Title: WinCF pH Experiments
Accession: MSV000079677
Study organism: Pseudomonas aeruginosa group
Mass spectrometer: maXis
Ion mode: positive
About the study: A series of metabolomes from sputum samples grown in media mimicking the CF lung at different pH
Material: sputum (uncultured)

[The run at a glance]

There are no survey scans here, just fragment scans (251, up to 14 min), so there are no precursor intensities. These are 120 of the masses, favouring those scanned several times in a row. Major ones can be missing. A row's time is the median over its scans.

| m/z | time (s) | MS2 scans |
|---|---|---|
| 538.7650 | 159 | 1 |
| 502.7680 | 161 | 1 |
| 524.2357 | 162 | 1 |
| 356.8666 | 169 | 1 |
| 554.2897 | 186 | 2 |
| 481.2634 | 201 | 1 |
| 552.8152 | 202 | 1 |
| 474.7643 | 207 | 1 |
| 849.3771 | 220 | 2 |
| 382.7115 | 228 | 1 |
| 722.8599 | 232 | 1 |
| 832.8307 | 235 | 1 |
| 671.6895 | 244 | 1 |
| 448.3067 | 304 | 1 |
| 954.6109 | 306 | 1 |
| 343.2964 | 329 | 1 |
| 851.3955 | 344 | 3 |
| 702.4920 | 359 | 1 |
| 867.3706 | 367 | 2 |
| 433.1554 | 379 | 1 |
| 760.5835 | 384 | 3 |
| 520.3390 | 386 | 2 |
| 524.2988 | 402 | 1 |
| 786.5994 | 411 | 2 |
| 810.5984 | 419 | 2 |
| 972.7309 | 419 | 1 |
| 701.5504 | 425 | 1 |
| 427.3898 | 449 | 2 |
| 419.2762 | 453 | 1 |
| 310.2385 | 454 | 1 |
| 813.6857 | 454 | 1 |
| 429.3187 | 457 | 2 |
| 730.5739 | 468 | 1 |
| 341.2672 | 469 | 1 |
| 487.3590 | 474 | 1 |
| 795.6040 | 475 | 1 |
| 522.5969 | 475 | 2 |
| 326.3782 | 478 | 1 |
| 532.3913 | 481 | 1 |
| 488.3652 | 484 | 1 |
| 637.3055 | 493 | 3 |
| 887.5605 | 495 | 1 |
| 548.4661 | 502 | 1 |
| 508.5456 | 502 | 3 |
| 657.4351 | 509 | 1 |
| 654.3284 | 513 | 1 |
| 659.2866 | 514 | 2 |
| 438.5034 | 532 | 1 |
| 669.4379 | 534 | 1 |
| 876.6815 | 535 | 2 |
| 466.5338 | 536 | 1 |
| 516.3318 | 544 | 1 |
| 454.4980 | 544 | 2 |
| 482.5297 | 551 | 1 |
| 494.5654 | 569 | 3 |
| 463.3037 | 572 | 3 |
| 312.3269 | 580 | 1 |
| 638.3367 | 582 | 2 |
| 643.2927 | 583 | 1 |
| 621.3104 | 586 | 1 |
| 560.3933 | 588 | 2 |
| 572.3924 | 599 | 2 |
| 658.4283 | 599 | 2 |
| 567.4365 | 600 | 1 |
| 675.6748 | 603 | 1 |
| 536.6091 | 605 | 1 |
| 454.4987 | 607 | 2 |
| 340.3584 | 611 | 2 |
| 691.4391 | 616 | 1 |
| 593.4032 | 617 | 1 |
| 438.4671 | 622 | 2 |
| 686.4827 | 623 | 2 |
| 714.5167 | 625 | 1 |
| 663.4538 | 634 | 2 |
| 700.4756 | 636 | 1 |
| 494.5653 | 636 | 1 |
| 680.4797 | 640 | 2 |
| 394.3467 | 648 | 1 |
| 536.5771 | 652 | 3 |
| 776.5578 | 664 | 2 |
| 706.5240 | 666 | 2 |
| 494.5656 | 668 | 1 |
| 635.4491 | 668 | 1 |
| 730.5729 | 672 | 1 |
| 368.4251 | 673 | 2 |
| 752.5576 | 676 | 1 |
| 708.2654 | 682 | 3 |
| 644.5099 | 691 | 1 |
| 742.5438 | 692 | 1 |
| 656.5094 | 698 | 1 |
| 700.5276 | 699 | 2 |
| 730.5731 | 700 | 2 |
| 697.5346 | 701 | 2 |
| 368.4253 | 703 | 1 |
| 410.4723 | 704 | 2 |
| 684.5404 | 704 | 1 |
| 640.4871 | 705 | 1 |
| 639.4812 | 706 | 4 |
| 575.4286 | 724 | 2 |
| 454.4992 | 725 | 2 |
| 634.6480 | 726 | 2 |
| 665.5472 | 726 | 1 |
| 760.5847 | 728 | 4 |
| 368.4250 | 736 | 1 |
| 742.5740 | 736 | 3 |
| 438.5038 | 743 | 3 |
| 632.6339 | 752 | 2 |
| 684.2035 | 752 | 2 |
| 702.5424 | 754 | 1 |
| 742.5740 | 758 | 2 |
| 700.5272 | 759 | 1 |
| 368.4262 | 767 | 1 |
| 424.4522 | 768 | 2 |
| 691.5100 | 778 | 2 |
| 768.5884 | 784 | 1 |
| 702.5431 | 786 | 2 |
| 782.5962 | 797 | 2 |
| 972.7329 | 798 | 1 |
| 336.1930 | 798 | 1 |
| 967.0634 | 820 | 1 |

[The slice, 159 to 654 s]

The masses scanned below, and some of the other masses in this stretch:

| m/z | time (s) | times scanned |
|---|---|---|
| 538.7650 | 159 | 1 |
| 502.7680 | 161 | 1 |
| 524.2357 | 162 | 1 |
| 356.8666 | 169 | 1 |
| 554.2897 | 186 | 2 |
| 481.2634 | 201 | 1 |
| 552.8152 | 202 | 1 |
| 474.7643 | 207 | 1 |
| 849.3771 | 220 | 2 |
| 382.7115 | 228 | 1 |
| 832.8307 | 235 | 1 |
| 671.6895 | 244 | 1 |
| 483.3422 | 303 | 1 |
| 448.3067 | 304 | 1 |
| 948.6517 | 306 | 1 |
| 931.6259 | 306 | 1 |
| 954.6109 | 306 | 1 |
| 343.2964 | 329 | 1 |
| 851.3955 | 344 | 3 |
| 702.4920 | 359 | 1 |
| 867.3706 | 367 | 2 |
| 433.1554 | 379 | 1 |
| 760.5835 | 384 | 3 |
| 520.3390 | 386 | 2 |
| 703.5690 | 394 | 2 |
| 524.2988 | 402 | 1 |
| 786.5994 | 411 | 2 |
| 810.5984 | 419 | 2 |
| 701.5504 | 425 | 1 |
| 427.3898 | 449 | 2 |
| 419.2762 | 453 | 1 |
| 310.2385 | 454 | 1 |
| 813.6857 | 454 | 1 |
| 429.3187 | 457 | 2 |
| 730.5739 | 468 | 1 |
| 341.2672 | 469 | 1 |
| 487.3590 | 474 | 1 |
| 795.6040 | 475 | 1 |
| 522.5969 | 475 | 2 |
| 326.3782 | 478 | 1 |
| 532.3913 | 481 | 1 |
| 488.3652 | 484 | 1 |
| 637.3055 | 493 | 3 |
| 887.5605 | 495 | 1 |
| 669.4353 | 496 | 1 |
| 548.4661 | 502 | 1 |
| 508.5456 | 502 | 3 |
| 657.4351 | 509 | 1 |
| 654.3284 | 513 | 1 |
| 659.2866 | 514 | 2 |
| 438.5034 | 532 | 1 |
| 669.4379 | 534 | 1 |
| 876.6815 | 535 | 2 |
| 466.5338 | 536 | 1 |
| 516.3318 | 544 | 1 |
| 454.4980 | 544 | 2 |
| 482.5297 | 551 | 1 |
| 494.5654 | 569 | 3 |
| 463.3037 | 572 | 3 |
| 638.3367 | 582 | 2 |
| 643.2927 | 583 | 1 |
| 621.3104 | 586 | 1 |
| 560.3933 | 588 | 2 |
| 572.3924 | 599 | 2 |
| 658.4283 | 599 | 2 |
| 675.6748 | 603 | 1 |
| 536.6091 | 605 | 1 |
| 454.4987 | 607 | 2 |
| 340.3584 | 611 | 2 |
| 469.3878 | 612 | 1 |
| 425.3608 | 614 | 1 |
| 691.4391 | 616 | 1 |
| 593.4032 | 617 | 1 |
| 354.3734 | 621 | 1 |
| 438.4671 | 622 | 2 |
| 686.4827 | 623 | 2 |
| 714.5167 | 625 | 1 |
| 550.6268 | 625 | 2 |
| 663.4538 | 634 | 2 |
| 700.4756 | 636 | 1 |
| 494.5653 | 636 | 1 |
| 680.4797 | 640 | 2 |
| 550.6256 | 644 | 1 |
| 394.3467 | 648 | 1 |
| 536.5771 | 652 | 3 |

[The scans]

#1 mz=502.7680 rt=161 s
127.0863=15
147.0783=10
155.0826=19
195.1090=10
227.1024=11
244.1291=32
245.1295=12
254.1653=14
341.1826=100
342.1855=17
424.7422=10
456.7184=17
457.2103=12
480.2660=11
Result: No confident formula. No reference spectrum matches.

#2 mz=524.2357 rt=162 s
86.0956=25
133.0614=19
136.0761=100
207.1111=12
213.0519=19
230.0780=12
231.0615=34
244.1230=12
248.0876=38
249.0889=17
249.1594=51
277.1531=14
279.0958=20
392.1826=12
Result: Likely formula C23H33N5O9 ([M+H]+, ion C23H34N5O9+). Estimated probability 0.95. Likely class: Polypeptides.
Peak formulas, by exact mass: 249.1594: C14H21N2O2+; 248.0876: C8H14N3O6+; 244.1230: C19H16+•; 231.0615: C8H11N2O6+; 213.0519: C11H7N3O2+•; 136.0761: C8H10NO+; 133.0614: C4H9N2O3+; 86.0956: C5H12N+

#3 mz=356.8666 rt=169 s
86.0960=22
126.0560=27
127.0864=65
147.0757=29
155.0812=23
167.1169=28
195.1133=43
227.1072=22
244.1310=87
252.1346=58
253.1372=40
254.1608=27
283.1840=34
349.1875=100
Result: By mass alone: 147.0757 C5H11N2O3+, 86.0960 C5H12N+. Often a marker: 86.0960 (leucine or isoleucine immonium); isomers are possible. No confident formula. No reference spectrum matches.

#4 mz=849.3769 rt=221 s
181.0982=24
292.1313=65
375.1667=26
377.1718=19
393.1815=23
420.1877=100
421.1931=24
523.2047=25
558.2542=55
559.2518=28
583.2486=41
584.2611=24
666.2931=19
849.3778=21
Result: Likely formula C41H52N8O12 ([M+H]+, ion C41H53N8O12+). Estimated probability 0.88. Likely class: Polypeptides. A better scan would help confirm this.
Structure candidates for C41H52N8O12 [M+H]+, most likely first: CC(O)C(NC(=O)C(Cc1ccc(O)cc1)NC(=O)C(CCC(N)=O)NC(=O)C(CCC(N)=O)NC(=O)C(N)Cc1ccc(O)cc1)C(=O)NC(Cc1ccccc1)C(=O)O (in silico): 0.15; other: 0.85

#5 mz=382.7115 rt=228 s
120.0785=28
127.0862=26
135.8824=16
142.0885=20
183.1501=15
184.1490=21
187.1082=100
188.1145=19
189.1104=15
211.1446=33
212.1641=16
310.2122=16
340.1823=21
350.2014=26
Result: No confident formula. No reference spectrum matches.

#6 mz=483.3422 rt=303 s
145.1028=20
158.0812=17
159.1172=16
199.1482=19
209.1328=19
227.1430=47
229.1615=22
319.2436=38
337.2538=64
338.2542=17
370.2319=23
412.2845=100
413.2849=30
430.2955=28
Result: Tentatively glycocholic acid, CC(CCC(=O)NCC(=O)O)C1CCC2C3C(O)CC4CC(O)CCC4(C)C3CC(O)C12C (C26H43NO6, [M+NH4]+). Estimated probability 0.53. Likely class: Steroids and steroid derivatives.
Peak formulas, by exact mass: 430.2955: C26H40NO4+ (loss of 2 H2O + NH3); 412.2845: C26H38NO3+; 337.2538: C24H33O+; 319.2436: C24H31+; 227.1430: C16H19O+; 209.1328: C16H17+; 199.1482: C15H19+; 159.1172: C12H15+; 158.0812: C7H12NO3+
Structure candidates for C26H43NO6 [M+NH4]+, most likely first: glycocholic acid, CC(CCC(=O)NCC(=O)O)C1CCC2C3C(O)CC4CC(O)CCC4(C)C3CC(O)C12C: 0.53; CC(CCC(=O)NCC(=O)O)C1CCC2C3(O)CCC4CC(O)CCC4(C)C3CC(O)C12C: 0.08; CC(CCC(=O)NCC(=O)O)C1CCC2C3CC(O)C4CC(O)CCC4(C)C3CC(O)C12C: 0.04; CC(CCC(=O)NCC(=O)O)C1CCC2C3CC(O)C4C(O)CCCC4(C)C3CC(O)C12C: 0.03; other: 0.32

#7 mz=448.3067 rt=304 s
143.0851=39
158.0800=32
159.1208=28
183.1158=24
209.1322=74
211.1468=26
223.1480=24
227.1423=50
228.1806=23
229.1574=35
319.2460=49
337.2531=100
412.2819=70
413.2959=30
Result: Composition C26H42NO5+; not identified further. Estimated probability 1.00.
Peak formulas, by exact mass: 412.2819: C26H38NO3+ (loss of 2 H2O); 337.2531: C24H33O+; 319.2460: C17H35O5+ (loss of C9H7N); 229.1574: C16H21O+; 227.1423: C16H19O+; 223.1480: C17H19+; 211.1468: C16H19+; 209.1322: C16H17+; 183.1158: C14H15+; 158.0800: C7H12NO3+; 143.0851: C11H11+

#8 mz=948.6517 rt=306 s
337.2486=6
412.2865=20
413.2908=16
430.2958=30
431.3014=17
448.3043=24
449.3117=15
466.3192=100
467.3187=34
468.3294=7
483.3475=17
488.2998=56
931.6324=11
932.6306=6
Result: Composition C52H90N3O12+; not identified further. This ion alone may not settle the call. Estimated probability 0.95.
Peak formulas, by exact mass: 488.2998: C28H42NO6+; 483.3475: C31H47O4+; 467.3187: C23H47O9+; 466.3192: C32H40N3+; 449.3117: C23H45O8+; 448.3043: C26H42NO5+; 431.3014: C23H43O7+; 430.2958: C26H40NO4+; 413.2908: C23H41O6+; 337.2486: C19H33N2O3+

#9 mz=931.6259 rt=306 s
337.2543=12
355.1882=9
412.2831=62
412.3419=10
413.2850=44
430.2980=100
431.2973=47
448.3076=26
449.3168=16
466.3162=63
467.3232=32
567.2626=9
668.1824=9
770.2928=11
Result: Appears at about the same time as scan 6, and the two masses fit one molecule, C26H43NO6, as [M+NH4]+ there and [2M+H]+ here. The ion is then C52H87N2O12+.
Peak formulas, by exact mass: 466.3162: C26H44NO6+; 431.2973: C23H43O7+; 430.2980: C29H38N2O+•; 412.3419: C24H46NO4+; 412.2831: C26H38NO3+; 337.2543: C24H33O+

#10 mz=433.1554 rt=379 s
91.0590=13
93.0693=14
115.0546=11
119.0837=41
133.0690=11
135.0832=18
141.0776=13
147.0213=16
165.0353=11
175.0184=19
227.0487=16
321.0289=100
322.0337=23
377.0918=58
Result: Losses from the precursor: C4H8 to 377.0918. By mass alone: 115.0546 C9H7+, 93.0693 C7H9+. No confident formula. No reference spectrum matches.

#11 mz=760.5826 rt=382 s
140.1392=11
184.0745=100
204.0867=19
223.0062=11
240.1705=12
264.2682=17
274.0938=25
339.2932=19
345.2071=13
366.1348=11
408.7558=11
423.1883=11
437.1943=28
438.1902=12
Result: [M+H]+ of PC 34:1, C42H82NO8P (rule-based lipid annotation).
Peak formulas, by exact mass: 345.2071: C21H29O4+; 339.2932: C24H37N+•; 264.2682: C18H34N+; 240.1705: C10H27NO3P+; 204.0867: C8H14NO5+

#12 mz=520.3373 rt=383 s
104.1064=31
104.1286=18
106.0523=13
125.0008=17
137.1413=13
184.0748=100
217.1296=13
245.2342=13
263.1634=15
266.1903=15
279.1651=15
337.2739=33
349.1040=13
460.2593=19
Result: Level 3: LPC 18:2 | C26H50NO7P | [M+H]+.
Peak formulas, by exact mass: 460.2593: C23H41O7P+•; 337.2739: C21H37O3+ (loss of C5H14NO4P); 266.1903: C19H24N+; 263.1634: C16H23O3+; 184.0748: C12H10NO+; 104.1064: C5H14NO+

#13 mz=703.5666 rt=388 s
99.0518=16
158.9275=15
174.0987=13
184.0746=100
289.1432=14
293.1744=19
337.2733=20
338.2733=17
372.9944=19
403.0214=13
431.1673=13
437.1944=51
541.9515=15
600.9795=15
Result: No confident formula. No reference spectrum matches.

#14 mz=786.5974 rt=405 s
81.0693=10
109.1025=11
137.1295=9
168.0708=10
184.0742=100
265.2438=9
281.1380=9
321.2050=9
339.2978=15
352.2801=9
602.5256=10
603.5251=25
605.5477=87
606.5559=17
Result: Level 3: PC 36:2 | C44H84NO8P | [M+H]+.
Peak formulas, by exact mass: 606.5559: C35H77NO4P+ (loss of C9H8O4); 605.5477: C39H73O4+ (loss of C5H12NO4P); 321.2050: C19H29O4+; 281.1380: C15H21O5+; 184.0742: C5H15NO4P+; 81.0693: C6H9+

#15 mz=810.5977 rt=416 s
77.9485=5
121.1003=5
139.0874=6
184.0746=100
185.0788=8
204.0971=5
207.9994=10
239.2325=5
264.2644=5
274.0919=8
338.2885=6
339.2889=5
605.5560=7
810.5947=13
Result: Lipid: PC 38:4 (C46H84NO8P, [M+H]+).
Peak formulas, by exact mass: 810.5947: precursor; 339.2889: C21H39O3+; 207.9994: C5H7NO6P+; 121.1003: C9H13+

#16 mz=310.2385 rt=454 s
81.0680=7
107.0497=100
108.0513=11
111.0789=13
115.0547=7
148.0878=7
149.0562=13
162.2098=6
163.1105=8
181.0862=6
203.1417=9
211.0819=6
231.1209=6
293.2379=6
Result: Composition C18H32NO3+; not identified further. Estimated probability 0.91.
Peak formulas, by exact mass: 181.0862: C10H13O3+ (loss of C8H19N); 163.1105: C11H15O+ (loss of C7H17NO2); 115.0547: C9H7+; 107.0497: C7H7O+

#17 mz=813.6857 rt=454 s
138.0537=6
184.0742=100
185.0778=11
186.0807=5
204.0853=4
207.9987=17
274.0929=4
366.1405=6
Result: Lipid: SM 42:2;O2 (C47H93N2O6P, [M+H]+). Only the total of carbons and double bonds is known.
Peak formulas, by exact mass: 184.0742: C5H15NO4P+

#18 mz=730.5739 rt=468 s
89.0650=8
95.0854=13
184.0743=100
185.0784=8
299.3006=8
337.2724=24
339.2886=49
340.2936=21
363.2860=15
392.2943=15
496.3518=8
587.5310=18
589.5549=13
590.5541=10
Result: Best ion formula, uncertain: C41H81NO7P+. Estimated probability 0.89. Likely class: Glycerophospholipids.
Peak formulas, by exact mass: 589.5549: C39H73O3+ (loss of C2H8NO4P); 339.2886: C21H39O3+; 337.2724: C21H37O3+; 95.0854: C7H11+

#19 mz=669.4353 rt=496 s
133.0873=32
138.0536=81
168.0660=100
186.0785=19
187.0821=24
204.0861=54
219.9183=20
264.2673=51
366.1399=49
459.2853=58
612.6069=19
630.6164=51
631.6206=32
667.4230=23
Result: By mass alone: 168.0660 C8H10NO3+. No confident formula. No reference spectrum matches.

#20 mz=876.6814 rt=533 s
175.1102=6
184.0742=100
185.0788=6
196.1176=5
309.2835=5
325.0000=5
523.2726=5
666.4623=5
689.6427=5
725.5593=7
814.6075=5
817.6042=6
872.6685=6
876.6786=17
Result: Probably PC O-44:6, C52H94NO7P, as [M+H]+. Estimated probability 0.74.
Peak formulas, by exact mass: 876.6786: precursor; 817.6042: C49H86O7P+ (loss of C3H9N); 814.6075: C49H85NO6P+; 689.6427: C45H85O4+ (loss of C7H10NO3P); 184.0742: C5H15NO4P+

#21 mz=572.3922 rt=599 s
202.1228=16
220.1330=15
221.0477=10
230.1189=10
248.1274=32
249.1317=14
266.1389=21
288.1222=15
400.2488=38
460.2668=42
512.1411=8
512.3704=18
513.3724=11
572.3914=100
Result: Losses from the precursor: C2H4O2 to 512.3704. No confident formula. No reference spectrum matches.

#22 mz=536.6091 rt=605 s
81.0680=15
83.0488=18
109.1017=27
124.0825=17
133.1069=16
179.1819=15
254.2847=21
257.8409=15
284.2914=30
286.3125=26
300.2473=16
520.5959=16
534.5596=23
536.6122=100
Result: Best ion formula, uncertain: C37H78N+. A better scan would help confirm this. Much of the strong signal is not assigned to this ion.

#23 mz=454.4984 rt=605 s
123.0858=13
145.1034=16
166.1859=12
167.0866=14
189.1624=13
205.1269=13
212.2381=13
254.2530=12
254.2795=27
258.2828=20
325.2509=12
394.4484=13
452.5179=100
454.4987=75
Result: Composition C30H64NO+; not identified further. A better scan would help confirm this. Much of the strong signal is not assigned to this ion.

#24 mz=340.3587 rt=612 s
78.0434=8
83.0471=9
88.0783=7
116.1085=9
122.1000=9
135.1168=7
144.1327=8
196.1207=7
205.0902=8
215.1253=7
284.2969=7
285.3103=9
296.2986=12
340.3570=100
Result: Best ion formula, uncertain: C22H46NO+. A better scan would help confirm this.

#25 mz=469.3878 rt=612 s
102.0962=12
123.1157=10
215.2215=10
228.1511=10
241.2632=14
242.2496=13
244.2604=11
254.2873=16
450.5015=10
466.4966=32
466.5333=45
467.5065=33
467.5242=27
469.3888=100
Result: No confident formula. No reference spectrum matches.

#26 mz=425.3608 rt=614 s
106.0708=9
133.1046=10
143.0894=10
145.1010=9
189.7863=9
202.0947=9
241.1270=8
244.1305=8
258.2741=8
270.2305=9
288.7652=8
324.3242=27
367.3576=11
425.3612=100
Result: By mass alone: 145.1010 C11H13+. No confident formula. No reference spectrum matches.

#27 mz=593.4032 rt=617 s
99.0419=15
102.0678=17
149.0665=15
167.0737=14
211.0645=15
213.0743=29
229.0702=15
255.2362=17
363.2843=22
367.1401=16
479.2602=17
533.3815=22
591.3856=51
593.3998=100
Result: Best ion formula, uncertain: C32H58NaO8+. This ion alone may not settle the call.

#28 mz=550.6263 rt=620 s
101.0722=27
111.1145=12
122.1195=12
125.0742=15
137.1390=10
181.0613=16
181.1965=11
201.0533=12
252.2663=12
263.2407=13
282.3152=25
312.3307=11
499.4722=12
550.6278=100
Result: Best ion formula, uncertain: C38H80N+. A better scan would help confirm this. Much of the strong signal is not assigned to this ion.

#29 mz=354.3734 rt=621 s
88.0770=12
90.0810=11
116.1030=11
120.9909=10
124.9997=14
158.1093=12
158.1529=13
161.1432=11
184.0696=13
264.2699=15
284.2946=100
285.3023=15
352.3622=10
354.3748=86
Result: Likely formula C23H47NO ([M+H]+, ion C23H48NO+). Estimated probability 0.74.
Peak formulas, by exact mass: 354.3748: precursor; 284.2946: C18H38NO+ (loss of C5H10); 158.1529: C9H20NO+ (loss of C14H28)

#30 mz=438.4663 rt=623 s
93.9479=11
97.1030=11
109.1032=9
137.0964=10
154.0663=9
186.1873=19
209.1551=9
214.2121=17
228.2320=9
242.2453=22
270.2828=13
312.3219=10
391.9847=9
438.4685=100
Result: By mass alone: 137.0964 C9H13O+. No confident formula. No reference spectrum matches.

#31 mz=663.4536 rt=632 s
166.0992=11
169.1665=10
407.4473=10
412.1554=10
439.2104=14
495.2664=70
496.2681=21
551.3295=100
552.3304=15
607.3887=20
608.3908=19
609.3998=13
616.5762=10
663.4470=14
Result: Likely formula C42H63O4P ([M+H]+, ion C42H64O4P+). Estimated probability 0.80. Likely class: Organic phosphoric acids and derivatives.
Peak formulas, by exact mass: 663.4470: precursor; 607.3887: C38H56O4P+ (loss of C4H8); 551.3295: C34H48O4P+ (loss of C8H16); 495.2664: C30H40O4P+ (loss of C12H24)
Structure candidates for C42H63O4P [M+H]+, most likely first: Tris(2,4-di-tert-butylphenyl)phosphate, CC(C)(C)c1ccc(OP(=O)(Oc2ccc(C(C)(C)C)cc2C(C)(C)C)Oc2ccc(C(C)(C)C)cc2C(C)(C)C)c(C(C)(C)C)c1: 0.43; tris(2,6-ditert-butylphenyl) phosphate, CC(C)(C)c1cccc(C(C)(C)C)c1OP(=O)(Oc1c(C(C)(C)C)cccc1C(C)(C)C)Oc1c(C(C)(C)C)cccc1C(C)(C)C: 0.05; tris(2,5-ditert-butylphenyl) phosphate, CC(C)(C)c1ccc(C(C)(C)C)c(OP(=O)(Oc2cc(C(C)(C)C)ccc2C(C)(C)C)Oc2cc(C(C)(C)C)ccc2C(C)(C)C)c1: 0.03; other: 0.49

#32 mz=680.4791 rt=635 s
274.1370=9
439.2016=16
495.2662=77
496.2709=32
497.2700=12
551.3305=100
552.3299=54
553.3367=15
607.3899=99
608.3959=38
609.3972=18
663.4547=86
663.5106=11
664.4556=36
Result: [M+NH4]+ of C42H63O4P, probably Tris(2,4-di-tert-butylphenyl)phosphate, CC(C)(C)c1ccc(OP(=O)(Oc2ccc(C(C)(C)C)cc2C(C)(C)C)Oc2ccc(C(C)(C)C)cc2C(C)(C)C)c(C(C)(C)C)c1. Estimated probability 0.81. Likely class: Organic phosphoric acids and derivatives.
Peak formulas, by exact mass: 663.4547: C42H64O4P+ (loss of NH3); 607.3899: C38H56O4P+ (loss of C4H11N); 551.3305: C34H48O4P+ (loss of C8H19N); 495.2662: C30H40O4P+ (loss of C12H27N); 439.2016: C26H32O4P+
Structure candidates for C42H63O4P [M+NH4]+, most likely first: Tris(2,4-di-tert-butylphenyl)phosphate, CC(C)(C)c1ccc(OP(=O)(Oc2ccc(C(C)(C)C)cc2C(C)(C)C)Oc2ccc(C(C)(C)C)cc2C(C)(C)C)c(C(C)(C)C)c1: 0.81; other: 0.19

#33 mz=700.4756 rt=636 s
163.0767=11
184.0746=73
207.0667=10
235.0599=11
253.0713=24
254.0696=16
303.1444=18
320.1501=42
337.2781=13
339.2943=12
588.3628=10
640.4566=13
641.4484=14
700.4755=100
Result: Losses from the precursor: C2H4O2 to 640.4566. No confident formula. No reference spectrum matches.

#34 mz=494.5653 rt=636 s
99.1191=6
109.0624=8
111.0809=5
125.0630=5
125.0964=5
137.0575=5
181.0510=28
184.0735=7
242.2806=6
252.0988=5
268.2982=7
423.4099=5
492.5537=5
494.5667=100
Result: Best ion formula, uncertain: C34H72N+.

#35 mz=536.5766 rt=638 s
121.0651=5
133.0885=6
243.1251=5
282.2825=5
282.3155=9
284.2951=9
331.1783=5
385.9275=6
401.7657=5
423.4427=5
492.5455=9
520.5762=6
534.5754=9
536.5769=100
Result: Best ion formula, uncertain: C36H74NO+.

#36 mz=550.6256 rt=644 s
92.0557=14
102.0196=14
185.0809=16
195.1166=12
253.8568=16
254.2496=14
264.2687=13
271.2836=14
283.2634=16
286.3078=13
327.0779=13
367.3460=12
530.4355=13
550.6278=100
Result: Best ion formula, uncertain: C38H80N+. A better scan would help confirm this. Much of the strong signal is not assigned to this ion.

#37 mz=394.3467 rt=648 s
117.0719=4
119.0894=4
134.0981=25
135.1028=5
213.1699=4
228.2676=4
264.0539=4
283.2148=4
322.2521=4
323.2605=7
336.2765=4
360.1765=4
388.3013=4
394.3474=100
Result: Composition C28H44N+; not identified further. A better scan would help confirm this.

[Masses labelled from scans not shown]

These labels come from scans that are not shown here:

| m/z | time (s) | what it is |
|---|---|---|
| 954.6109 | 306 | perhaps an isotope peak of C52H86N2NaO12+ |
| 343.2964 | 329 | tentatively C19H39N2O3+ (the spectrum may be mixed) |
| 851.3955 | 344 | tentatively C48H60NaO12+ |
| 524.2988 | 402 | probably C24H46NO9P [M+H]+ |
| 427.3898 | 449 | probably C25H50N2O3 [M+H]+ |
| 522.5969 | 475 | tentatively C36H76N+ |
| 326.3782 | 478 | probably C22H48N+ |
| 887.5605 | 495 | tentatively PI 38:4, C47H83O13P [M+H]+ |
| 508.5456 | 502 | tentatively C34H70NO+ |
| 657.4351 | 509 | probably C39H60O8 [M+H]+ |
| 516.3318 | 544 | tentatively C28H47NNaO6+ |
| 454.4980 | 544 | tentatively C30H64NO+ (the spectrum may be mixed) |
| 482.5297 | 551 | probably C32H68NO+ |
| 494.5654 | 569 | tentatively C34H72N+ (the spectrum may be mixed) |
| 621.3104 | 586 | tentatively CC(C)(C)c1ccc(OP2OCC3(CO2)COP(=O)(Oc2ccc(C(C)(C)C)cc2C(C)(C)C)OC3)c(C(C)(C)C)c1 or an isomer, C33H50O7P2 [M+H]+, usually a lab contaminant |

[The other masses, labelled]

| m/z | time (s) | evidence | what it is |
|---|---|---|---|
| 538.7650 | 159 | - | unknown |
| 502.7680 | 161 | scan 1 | unknown |
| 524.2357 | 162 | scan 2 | probably C23H33N5O9 [M+H]+ |
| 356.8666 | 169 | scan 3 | unknown |
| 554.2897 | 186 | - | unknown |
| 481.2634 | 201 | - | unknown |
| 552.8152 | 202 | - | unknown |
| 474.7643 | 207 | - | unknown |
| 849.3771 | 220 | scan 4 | probably C41H52N8O12 [M+H]+ |
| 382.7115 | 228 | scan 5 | unknown |
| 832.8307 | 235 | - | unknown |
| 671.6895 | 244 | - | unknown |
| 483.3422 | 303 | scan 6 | tentatively glycocholic acid, C26H43NO6 [M+NH4]+ |
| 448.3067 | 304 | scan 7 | C26H42NO5+ |
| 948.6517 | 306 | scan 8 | probably C52H90N3O12+ |
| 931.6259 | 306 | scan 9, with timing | probably [2M+H]+ of the molecule that gives 483.3422 (tentatively glycocholic acid) |
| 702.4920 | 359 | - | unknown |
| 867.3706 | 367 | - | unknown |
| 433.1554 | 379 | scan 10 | unknown |
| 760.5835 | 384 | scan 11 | PC 34:1, C42H82NO8P [M+H]+ |
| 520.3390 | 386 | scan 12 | LPC 18:2, C26H50NO7P [M+H]+ |
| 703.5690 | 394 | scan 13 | unknown |
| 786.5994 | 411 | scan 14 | PC 36:2, C44H84NO8P [M+H]+ |
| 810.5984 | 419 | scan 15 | PC 38:4, C46H84NO8P [M+H]+ |
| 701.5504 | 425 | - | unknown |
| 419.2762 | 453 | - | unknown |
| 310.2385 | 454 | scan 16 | C18H32NO3+ |
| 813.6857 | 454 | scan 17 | SM 42:2;O2, C47H93N2O6P [M+H]+ |
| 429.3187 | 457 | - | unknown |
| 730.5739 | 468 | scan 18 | tentatively C41H81NO7P+ |
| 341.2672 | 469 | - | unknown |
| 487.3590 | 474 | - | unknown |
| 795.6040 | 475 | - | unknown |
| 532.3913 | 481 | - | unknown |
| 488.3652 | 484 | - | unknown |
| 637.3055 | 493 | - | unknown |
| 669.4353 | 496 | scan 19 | unknown |
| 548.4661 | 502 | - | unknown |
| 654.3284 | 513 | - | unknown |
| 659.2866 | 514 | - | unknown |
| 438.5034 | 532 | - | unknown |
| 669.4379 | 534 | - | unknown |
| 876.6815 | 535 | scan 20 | likely PC O-44:6, C52H94NO7P [M+H]+ |
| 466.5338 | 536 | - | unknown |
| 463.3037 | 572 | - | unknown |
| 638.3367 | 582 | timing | probably [M+NH4]+ of the molecule that gives 621.3104 (C33H50O7P2), usually a lab contaminant |
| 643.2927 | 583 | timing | probably [M+Na]+ of the molecule that gives 621.3104 (C33H50O7P2), usually a lab contaminant |
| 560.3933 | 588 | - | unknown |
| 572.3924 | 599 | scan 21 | unknown |
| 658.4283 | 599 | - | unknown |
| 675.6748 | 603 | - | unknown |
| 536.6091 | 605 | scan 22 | tentatively C37H78N+ (the spectrum may be mixed) |
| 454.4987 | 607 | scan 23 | probably C30H64NO+ (the spectrum may be mixed) |
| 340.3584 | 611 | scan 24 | tentatively C22H46NO+ |
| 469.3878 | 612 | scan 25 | unknown |
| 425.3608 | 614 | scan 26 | unknown |
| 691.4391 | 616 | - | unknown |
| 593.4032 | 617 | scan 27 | tentatively C32H58NaO8+ |
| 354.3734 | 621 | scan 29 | probably C23H47NO [M+H]+ |
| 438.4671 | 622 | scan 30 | unknown |
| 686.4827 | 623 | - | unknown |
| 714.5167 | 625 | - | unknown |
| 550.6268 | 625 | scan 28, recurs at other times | tentatively C38H80N+ (the spectrum may be mixed) (perhaps background, or a peak's tail) |
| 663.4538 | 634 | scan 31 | probably C42H63O4P [M+H]+ |
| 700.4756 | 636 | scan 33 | unknown |
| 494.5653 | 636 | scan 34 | tentatively C34H72N+ |
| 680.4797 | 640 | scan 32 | likely Tris(2,4-di-tert-butylphenyl)phosphate, C42H63O4P [M+NH4]+, usually a lab contaminant |
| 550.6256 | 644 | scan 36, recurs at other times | tentatively C38H80N+ (the spectrum may be mixed) (perhaps background, or a peak's tail) |
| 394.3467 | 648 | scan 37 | probably C28H44N+ |
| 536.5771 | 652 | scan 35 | tentatively C36H74NO+ |

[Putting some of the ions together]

- At 303 s, 2 masses probably come from one molecule, tentatively glycocholic acid (C26H43NO6): 483.3422 [M+NH4]+ and 931.6259 [2M+H]+.
- At 586 s, 3 masses probably come from one molecule, tentatively CC(C)(C)c1ccc(OP2OCC3(CO2)COP(=O)(Oc2ccc(C(C)(C)C)cc2C(C)(C)C)OC3)c(C(C)(C)C)c1 or an isomer (C33H50O7P2), usually a lab contaminant: 621.3104 [M+H]+, 643.2927 [M+Na]+ and 638.3367 [M+NH4]+.